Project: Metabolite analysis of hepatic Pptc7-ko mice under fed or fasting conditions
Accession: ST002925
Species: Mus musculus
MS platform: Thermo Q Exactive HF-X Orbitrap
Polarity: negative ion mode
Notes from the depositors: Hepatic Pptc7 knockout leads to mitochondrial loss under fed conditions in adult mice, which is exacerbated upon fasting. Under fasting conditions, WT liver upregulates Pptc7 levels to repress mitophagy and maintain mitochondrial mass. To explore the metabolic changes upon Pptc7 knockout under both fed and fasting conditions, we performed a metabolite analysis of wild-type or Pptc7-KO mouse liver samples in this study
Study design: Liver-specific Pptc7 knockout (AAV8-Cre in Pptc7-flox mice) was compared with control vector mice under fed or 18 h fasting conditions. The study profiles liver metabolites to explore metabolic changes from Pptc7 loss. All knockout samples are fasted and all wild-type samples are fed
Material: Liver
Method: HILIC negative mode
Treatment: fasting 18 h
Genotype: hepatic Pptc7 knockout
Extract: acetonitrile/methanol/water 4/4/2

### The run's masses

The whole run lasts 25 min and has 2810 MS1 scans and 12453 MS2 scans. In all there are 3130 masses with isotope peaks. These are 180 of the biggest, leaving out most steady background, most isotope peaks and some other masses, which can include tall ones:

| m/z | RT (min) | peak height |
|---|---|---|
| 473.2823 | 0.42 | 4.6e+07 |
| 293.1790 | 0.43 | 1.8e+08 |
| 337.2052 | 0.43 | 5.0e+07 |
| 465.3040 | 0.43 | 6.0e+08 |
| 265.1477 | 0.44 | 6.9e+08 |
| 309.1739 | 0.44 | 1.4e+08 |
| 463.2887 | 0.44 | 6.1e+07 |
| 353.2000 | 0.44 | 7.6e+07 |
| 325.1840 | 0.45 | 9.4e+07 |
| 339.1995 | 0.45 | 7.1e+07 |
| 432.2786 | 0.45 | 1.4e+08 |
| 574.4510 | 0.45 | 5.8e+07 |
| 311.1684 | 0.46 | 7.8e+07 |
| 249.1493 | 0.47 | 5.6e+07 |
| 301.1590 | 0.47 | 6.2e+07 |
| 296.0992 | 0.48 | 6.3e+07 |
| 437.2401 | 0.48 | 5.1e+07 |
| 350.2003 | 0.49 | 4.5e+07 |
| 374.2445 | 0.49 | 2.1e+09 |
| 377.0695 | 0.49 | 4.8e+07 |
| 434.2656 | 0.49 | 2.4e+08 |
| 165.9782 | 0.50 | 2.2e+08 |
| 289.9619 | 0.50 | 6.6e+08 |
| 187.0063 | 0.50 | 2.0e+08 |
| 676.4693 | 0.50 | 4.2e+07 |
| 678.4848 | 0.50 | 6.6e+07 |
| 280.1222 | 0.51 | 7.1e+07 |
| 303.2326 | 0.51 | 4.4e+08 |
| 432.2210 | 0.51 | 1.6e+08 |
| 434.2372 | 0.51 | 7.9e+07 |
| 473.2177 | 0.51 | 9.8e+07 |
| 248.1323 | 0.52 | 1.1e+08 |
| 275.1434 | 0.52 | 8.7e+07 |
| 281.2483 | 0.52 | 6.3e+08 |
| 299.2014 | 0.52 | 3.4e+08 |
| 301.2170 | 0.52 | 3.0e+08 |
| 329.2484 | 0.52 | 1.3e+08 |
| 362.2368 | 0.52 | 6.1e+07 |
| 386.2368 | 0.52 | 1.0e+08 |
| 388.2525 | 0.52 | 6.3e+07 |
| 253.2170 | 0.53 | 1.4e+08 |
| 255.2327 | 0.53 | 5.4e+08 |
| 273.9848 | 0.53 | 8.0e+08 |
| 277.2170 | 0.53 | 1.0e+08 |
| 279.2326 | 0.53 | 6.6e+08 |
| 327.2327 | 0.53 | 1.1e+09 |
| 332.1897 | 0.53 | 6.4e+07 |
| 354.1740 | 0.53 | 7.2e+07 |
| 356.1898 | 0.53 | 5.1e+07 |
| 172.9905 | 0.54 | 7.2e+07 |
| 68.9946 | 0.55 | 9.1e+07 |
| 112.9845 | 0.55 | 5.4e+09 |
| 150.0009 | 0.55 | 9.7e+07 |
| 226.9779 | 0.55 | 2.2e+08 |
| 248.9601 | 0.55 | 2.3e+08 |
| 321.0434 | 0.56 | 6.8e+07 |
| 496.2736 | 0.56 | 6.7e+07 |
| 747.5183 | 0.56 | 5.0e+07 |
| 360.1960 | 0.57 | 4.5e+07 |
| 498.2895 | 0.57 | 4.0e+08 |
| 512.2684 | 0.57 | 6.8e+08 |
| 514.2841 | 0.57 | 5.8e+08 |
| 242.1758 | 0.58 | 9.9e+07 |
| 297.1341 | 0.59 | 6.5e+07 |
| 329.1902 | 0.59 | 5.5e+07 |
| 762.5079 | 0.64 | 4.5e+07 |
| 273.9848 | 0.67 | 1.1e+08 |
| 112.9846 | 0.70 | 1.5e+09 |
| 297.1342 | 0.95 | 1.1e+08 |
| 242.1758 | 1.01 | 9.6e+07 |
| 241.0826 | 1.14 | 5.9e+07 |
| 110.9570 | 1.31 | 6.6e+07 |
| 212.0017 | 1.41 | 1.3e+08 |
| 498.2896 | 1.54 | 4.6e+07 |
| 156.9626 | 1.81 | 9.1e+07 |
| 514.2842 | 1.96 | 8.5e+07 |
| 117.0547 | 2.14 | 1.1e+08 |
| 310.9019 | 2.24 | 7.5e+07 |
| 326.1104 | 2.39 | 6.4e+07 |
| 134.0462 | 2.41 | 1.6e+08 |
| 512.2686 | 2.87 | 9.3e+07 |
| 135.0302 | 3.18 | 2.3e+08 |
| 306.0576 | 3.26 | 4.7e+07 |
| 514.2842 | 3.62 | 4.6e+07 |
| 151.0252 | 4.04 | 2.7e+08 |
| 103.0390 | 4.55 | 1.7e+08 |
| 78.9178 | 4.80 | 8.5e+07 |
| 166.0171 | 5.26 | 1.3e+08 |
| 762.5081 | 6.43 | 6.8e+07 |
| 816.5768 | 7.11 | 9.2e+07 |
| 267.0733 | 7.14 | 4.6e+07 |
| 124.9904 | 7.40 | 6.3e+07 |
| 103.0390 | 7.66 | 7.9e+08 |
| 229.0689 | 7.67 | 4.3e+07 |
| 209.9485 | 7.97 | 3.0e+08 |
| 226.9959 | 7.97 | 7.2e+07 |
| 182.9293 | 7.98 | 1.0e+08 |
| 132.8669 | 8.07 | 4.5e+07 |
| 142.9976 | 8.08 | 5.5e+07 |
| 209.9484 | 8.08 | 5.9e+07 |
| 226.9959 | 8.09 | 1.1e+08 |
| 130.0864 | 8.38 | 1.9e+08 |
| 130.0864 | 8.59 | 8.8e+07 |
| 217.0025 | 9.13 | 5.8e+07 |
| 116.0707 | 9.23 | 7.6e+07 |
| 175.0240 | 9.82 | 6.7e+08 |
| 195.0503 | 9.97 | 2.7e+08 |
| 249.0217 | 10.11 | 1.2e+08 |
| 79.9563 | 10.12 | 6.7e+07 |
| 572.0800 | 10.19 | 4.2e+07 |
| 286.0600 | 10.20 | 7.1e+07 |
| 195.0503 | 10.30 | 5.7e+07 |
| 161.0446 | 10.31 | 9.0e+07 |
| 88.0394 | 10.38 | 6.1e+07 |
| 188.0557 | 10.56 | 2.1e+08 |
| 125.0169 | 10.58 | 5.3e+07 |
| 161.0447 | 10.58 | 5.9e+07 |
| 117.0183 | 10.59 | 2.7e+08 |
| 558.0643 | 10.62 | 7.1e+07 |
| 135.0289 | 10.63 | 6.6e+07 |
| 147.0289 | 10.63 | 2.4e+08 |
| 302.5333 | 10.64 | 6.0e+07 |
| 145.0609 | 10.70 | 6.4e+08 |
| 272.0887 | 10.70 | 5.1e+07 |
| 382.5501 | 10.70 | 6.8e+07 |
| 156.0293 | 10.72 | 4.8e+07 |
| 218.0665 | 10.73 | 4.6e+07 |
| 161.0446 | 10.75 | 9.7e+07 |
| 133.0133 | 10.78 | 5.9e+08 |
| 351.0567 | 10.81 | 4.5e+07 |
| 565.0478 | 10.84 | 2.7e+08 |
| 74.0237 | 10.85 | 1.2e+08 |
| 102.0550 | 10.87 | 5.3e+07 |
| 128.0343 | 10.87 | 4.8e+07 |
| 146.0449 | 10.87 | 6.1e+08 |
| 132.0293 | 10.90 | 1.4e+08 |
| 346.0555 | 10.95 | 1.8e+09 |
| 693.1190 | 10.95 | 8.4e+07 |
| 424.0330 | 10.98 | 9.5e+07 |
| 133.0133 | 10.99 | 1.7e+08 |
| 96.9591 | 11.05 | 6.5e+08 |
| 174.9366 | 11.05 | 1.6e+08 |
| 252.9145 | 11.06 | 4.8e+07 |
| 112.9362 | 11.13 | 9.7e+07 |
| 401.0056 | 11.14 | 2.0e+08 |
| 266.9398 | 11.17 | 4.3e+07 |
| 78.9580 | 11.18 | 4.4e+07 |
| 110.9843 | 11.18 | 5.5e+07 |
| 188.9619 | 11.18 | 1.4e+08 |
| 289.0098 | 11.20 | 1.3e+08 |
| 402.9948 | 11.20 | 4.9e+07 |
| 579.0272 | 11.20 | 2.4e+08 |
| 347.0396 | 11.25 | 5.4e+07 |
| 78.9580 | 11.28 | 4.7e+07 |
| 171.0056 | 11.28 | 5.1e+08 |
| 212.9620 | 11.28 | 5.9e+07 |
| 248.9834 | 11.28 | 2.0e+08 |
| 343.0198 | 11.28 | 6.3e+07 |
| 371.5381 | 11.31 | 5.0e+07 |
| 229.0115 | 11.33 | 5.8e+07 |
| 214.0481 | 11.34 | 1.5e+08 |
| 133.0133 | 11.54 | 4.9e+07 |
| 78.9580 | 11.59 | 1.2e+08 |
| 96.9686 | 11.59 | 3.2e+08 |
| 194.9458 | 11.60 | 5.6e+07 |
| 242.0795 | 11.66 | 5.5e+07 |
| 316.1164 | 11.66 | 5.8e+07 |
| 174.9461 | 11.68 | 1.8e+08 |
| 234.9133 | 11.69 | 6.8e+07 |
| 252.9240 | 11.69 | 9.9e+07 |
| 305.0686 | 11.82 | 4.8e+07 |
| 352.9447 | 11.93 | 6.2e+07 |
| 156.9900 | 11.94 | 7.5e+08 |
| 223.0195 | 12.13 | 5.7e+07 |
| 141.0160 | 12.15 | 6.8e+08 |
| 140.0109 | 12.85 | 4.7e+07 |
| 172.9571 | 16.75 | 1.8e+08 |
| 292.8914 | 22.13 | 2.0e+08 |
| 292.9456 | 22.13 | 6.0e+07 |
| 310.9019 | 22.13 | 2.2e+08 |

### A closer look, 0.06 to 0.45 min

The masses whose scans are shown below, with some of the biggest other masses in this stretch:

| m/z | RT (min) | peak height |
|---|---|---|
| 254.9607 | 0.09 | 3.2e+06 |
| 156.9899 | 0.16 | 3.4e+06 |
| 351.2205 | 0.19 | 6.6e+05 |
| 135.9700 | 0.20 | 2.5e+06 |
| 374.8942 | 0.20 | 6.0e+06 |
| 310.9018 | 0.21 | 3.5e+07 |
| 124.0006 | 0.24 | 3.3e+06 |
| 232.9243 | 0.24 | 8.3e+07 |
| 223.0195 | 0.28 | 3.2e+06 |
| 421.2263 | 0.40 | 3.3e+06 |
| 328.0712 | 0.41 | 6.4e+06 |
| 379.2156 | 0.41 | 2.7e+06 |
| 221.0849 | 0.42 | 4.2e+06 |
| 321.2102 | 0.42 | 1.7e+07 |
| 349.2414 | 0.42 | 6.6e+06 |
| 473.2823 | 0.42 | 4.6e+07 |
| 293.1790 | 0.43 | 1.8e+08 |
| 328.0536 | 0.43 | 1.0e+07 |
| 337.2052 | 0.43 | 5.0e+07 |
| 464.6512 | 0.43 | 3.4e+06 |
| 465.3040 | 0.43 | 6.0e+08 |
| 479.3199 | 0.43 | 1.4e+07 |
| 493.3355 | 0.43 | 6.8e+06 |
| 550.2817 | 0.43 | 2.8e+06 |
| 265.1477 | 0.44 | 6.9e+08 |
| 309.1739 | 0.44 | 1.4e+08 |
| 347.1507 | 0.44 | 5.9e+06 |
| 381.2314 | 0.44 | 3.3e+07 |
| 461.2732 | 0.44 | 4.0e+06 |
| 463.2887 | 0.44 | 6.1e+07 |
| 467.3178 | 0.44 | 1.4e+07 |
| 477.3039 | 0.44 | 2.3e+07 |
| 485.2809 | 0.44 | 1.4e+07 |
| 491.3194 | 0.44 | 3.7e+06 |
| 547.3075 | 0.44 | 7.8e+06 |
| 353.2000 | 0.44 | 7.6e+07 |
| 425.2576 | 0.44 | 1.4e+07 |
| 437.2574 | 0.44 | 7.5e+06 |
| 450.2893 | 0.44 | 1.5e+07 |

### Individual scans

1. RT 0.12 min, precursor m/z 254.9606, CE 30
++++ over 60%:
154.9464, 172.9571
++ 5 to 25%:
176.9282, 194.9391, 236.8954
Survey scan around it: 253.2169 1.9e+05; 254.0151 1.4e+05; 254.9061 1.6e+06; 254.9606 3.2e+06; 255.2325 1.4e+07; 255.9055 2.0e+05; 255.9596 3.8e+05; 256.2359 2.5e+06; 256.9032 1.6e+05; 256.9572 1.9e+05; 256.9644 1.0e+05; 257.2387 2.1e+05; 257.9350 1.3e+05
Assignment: Likely inorganic or metal-containing ion. The spectrum may be mixed.

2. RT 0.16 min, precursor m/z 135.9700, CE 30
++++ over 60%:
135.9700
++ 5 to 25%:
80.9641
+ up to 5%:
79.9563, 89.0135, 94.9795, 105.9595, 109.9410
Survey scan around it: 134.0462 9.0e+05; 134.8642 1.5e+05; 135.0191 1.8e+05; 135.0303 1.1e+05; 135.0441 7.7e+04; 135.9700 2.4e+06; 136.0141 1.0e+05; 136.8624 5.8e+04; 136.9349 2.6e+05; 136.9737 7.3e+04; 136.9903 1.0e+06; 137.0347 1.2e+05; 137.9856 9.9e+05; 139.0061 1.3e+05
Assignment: C2H2NO4S-; most likely C2H3NO4S as [M-H]-. No structure assigned.
Possible structures for C2H3NO4S [M-H]- (probability): 19% isocyanatomethanesulfonic acid, O=C=NCS(=O)(=O)O | 5% O=C1COS(=O)(=O)N1 (in silico) | 76% none of these
Fragment ions: 80.9641 = HO3S- (loss of C2HNO) | 105.9595 = CNO3S- (loss of CH2O) | 135.9700 = C2H2NO4S- (precursor)

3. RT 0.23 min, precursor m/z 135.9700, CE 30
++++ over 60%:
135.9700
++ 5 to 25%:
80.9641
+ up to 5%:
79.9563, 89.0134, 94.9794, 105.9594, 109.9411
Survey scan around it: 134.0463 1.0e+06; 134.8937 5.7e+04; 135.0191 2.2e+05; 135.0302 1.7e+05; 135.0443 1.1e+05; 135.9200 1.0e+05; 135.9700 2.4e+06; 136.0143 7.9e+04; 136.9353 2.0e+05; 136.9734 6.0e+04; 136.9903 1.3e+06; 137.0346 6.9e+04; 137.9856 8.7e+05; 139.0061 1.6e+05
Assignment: C2H2NO4S-; most likely C2H3NO4S as [M-H]-. No structure assigned.
Possible structures for C2H3NO4S [M-H]- (probability): 19% isocyanatomethanesulfonic acid, O=C=NCS(=O)(=O)O | 5% O=C1COS(=O)(=O)N1 (in silico) | 76% none of these
Fragment ions: 80.9641 = HO3S- (loss of C2HNO) | 105.9594 = CNO3S- (loss of CH2O) | 135.9700 = C2H2NO4S- (precursor)

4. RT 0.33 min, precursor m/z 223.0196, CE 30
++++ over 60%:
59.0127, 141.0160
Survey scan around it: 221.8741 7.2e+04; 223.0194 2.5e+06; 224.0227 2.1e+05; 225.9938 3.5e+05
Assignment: Reads as salt cluster ion (C6H9O6Na2-).

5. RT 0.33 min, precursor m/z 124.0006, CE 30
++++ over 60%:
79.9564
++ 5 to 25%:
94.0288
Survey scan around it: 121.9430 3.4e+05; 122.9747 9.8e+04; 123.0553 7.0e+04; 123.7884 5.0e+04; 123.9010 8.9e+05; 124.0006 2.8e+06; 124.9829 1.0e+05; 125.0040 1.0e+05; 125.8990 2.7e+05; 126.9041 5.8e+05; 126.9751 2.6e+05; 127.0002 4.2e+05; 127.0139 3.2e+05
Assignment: Likely inorganic or metal-containing ion.

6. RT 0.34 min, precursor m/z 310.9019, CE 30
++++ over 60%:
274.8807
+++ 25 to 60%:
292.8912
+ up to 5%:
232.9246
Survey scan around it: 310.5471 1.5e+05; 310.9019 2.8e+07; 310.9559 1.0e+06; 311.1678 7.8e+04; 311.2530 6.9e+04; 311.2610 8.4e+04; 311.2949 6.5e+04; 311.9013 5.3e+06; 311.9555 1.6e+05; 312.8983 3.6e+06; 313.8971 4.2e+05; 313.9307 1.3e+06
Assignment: Tentative composition C5H5Cl2O9S-. Another ion of the same compound would help confirm this.
Fragment ions: 274.8807 = C5HCl2O7S- (loss of 2 H2O) | 292.8912 = C5H3Cl2O8S- (loss of H2O)

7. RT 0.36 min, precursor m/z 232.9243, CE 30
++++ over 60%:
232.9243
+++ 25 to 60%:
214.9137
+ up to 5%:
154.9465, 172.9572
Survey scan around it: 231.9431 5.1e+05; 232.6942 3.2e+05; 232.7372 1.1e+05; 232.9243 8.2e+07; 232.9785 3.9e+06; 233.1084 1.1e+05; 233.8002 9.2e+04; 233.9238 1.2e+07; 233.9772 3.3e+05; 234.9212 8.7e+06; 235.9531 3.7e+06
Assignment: Likely inorganic or metal-containing ion.

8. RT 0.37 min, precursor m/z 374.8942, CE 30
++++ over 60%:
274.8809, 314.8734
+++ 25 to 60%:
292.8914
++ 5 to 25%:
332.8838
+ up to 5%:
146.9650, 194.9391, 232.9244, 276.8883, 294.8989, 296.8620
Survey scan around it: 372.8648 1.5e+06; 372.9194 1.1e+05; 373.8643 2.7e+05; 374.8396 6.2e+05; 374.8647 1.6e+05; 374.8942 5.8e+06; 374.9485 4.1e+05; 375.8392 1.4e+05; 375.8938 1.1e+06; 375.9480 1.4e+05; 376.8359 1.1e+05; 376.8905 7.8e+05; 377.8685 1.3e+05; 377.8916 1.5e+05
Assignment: Likely inorganic or metal-containing ion.

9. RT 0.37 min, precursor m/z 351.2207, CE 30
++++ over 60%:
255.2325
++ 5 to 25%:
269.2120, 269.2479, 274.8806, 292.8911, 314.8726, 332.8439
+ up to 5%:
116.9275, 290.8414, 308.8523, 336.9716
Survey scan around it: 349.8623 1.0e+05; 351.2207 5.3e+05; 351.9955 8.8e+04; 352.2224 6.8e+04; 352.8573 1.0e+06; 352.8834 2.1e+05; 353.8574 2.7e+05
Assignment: Tentative composition C17H35O5S-. Another ion of the same compound would help confirm this.

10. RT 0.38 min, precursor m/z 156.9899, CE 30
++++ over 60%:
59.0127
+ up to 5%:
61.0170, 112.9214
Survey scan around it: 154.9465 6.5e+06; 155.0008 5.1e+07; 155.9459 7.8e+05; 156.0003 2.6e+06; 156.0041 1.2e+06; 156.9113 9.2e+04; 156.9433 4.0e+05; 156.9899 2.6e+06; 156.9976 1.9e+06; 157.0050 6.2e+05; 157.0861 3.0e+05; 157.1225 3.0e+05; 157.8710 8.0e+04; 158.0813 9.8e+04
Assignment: Neutral losses: H3PO4 to 59.0127. The spectrum may be mixed.

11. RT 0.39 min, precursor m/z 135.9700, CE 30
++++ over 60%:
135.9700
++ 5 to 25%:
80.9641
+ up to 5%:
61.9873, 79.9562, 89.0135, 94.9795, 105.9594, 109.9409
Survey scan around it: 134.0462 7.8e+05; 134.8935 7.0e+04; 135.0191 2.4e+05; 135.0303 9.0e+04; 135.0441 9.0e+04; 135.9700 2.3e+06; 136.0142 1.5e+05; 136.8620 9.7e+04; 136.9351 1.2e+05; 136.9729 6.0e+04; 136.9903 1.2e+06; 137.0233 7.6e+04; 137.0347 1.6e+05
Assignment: C2H2NO4S-; most likely C2H3NO4S as [M-H]-. No structure assigned.
Possible structures for C2H3NO4S [M-H]- (probability): 19% isocyanatomethanesulfonic acid, O=C=NCS(=O)(=O)O | 5% O=C1COS(=O)(=O)N1 (in silico) | 76% none of these
Fragment ions: 80.9641 = HO3S- (loss of C2HNO) | 105.9594 = CNO3S- (loss of CH2O) | 135.9700 = C2H2NO4S- (precursor)

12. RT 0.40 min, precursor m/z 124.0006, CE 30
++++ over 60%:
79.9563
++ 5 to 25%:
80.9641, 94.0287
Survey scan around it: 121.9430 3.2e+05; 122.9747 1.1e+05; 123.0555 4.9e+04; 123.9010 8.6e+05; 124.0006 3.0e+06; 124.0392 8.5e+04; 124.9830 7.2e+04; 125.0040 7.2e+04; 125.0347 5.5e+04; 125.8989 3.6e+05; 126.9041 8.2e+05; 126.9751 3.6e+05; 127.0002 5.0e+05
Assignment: Likely inorganic or metal-containing ion.

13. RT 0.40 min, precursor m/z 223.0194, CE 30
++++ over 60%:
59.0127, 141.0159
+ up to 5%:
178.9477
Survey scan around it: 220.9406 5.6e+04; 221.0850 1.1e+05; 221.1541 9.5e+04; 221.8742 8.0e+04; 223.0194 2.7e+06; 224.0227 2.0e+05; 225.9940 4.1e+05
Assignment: Reads as salt cluster ion (C6H9O6Na2-).

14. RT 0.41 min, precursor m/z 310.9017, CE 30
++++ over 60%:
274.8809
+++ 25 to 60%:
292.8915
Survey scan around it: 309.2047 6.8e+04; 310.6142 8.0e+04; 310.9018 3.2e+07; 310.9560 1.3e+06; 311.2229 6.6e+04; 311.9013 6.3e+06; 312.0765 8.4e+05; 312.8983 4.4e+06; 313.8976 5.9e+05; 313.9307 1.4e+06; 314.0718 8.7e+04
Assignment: Tentative composition C5H5Cl2O9S-. Another ion of the same compound would help confirm this.
Fragment ions: 274.8809 = C5HCl2O7S- (loss of 2 H2O) | 292.8915 = C5H3Cl2O8S- (loss of H2O)

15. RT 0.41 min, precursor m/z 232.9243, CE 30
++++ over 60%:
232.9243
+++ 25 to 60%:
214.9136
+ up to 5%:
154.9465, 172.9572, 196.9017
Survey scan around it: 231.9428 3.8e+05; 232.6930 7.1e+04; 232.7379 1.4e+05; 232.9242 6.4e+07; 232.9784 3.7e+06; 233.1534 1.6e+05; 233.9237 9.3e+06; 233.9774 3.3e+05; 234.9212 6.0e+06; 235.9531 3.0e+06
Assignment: Likely inorganic or metal-containing ion.

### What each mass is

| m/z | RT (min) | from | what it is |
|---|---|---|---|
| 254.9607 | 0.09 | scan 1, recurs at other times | probably an inorganic or metal-containing ion (perhaps background, or a peak's tail) |
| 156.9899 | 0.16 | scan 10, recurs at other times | unknown (perhaps background, or a peak's tail) |
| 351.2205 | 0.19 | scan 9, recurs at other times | tentatively C17H35O5S- (perhaps background, or a peak's tail) |
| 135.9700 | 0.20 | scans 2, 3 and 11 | probably C2H3NO4S [M-H]- |
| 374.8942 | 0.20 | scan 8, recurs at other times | probably an inorganic or metal-containing ion (perhaps background, or a peak's tail) |
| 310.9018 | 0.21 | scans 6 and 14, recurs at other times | tentatively C5H5Cl2O9S- (perhaps background, or a peak's tail) |
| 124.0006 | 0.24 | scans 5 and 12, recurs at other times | probably an inorganic or metal-containing ion (perhaps background, or a peak's tail) |
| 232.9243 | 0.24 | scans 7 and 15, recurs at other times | probably an inorganic or metal-containing ion (perhaps background, or a peak's tail) |
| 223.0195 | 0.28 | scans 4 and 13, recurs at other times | probably a salt cluster ion (perhaps background, or a peak's tail) |
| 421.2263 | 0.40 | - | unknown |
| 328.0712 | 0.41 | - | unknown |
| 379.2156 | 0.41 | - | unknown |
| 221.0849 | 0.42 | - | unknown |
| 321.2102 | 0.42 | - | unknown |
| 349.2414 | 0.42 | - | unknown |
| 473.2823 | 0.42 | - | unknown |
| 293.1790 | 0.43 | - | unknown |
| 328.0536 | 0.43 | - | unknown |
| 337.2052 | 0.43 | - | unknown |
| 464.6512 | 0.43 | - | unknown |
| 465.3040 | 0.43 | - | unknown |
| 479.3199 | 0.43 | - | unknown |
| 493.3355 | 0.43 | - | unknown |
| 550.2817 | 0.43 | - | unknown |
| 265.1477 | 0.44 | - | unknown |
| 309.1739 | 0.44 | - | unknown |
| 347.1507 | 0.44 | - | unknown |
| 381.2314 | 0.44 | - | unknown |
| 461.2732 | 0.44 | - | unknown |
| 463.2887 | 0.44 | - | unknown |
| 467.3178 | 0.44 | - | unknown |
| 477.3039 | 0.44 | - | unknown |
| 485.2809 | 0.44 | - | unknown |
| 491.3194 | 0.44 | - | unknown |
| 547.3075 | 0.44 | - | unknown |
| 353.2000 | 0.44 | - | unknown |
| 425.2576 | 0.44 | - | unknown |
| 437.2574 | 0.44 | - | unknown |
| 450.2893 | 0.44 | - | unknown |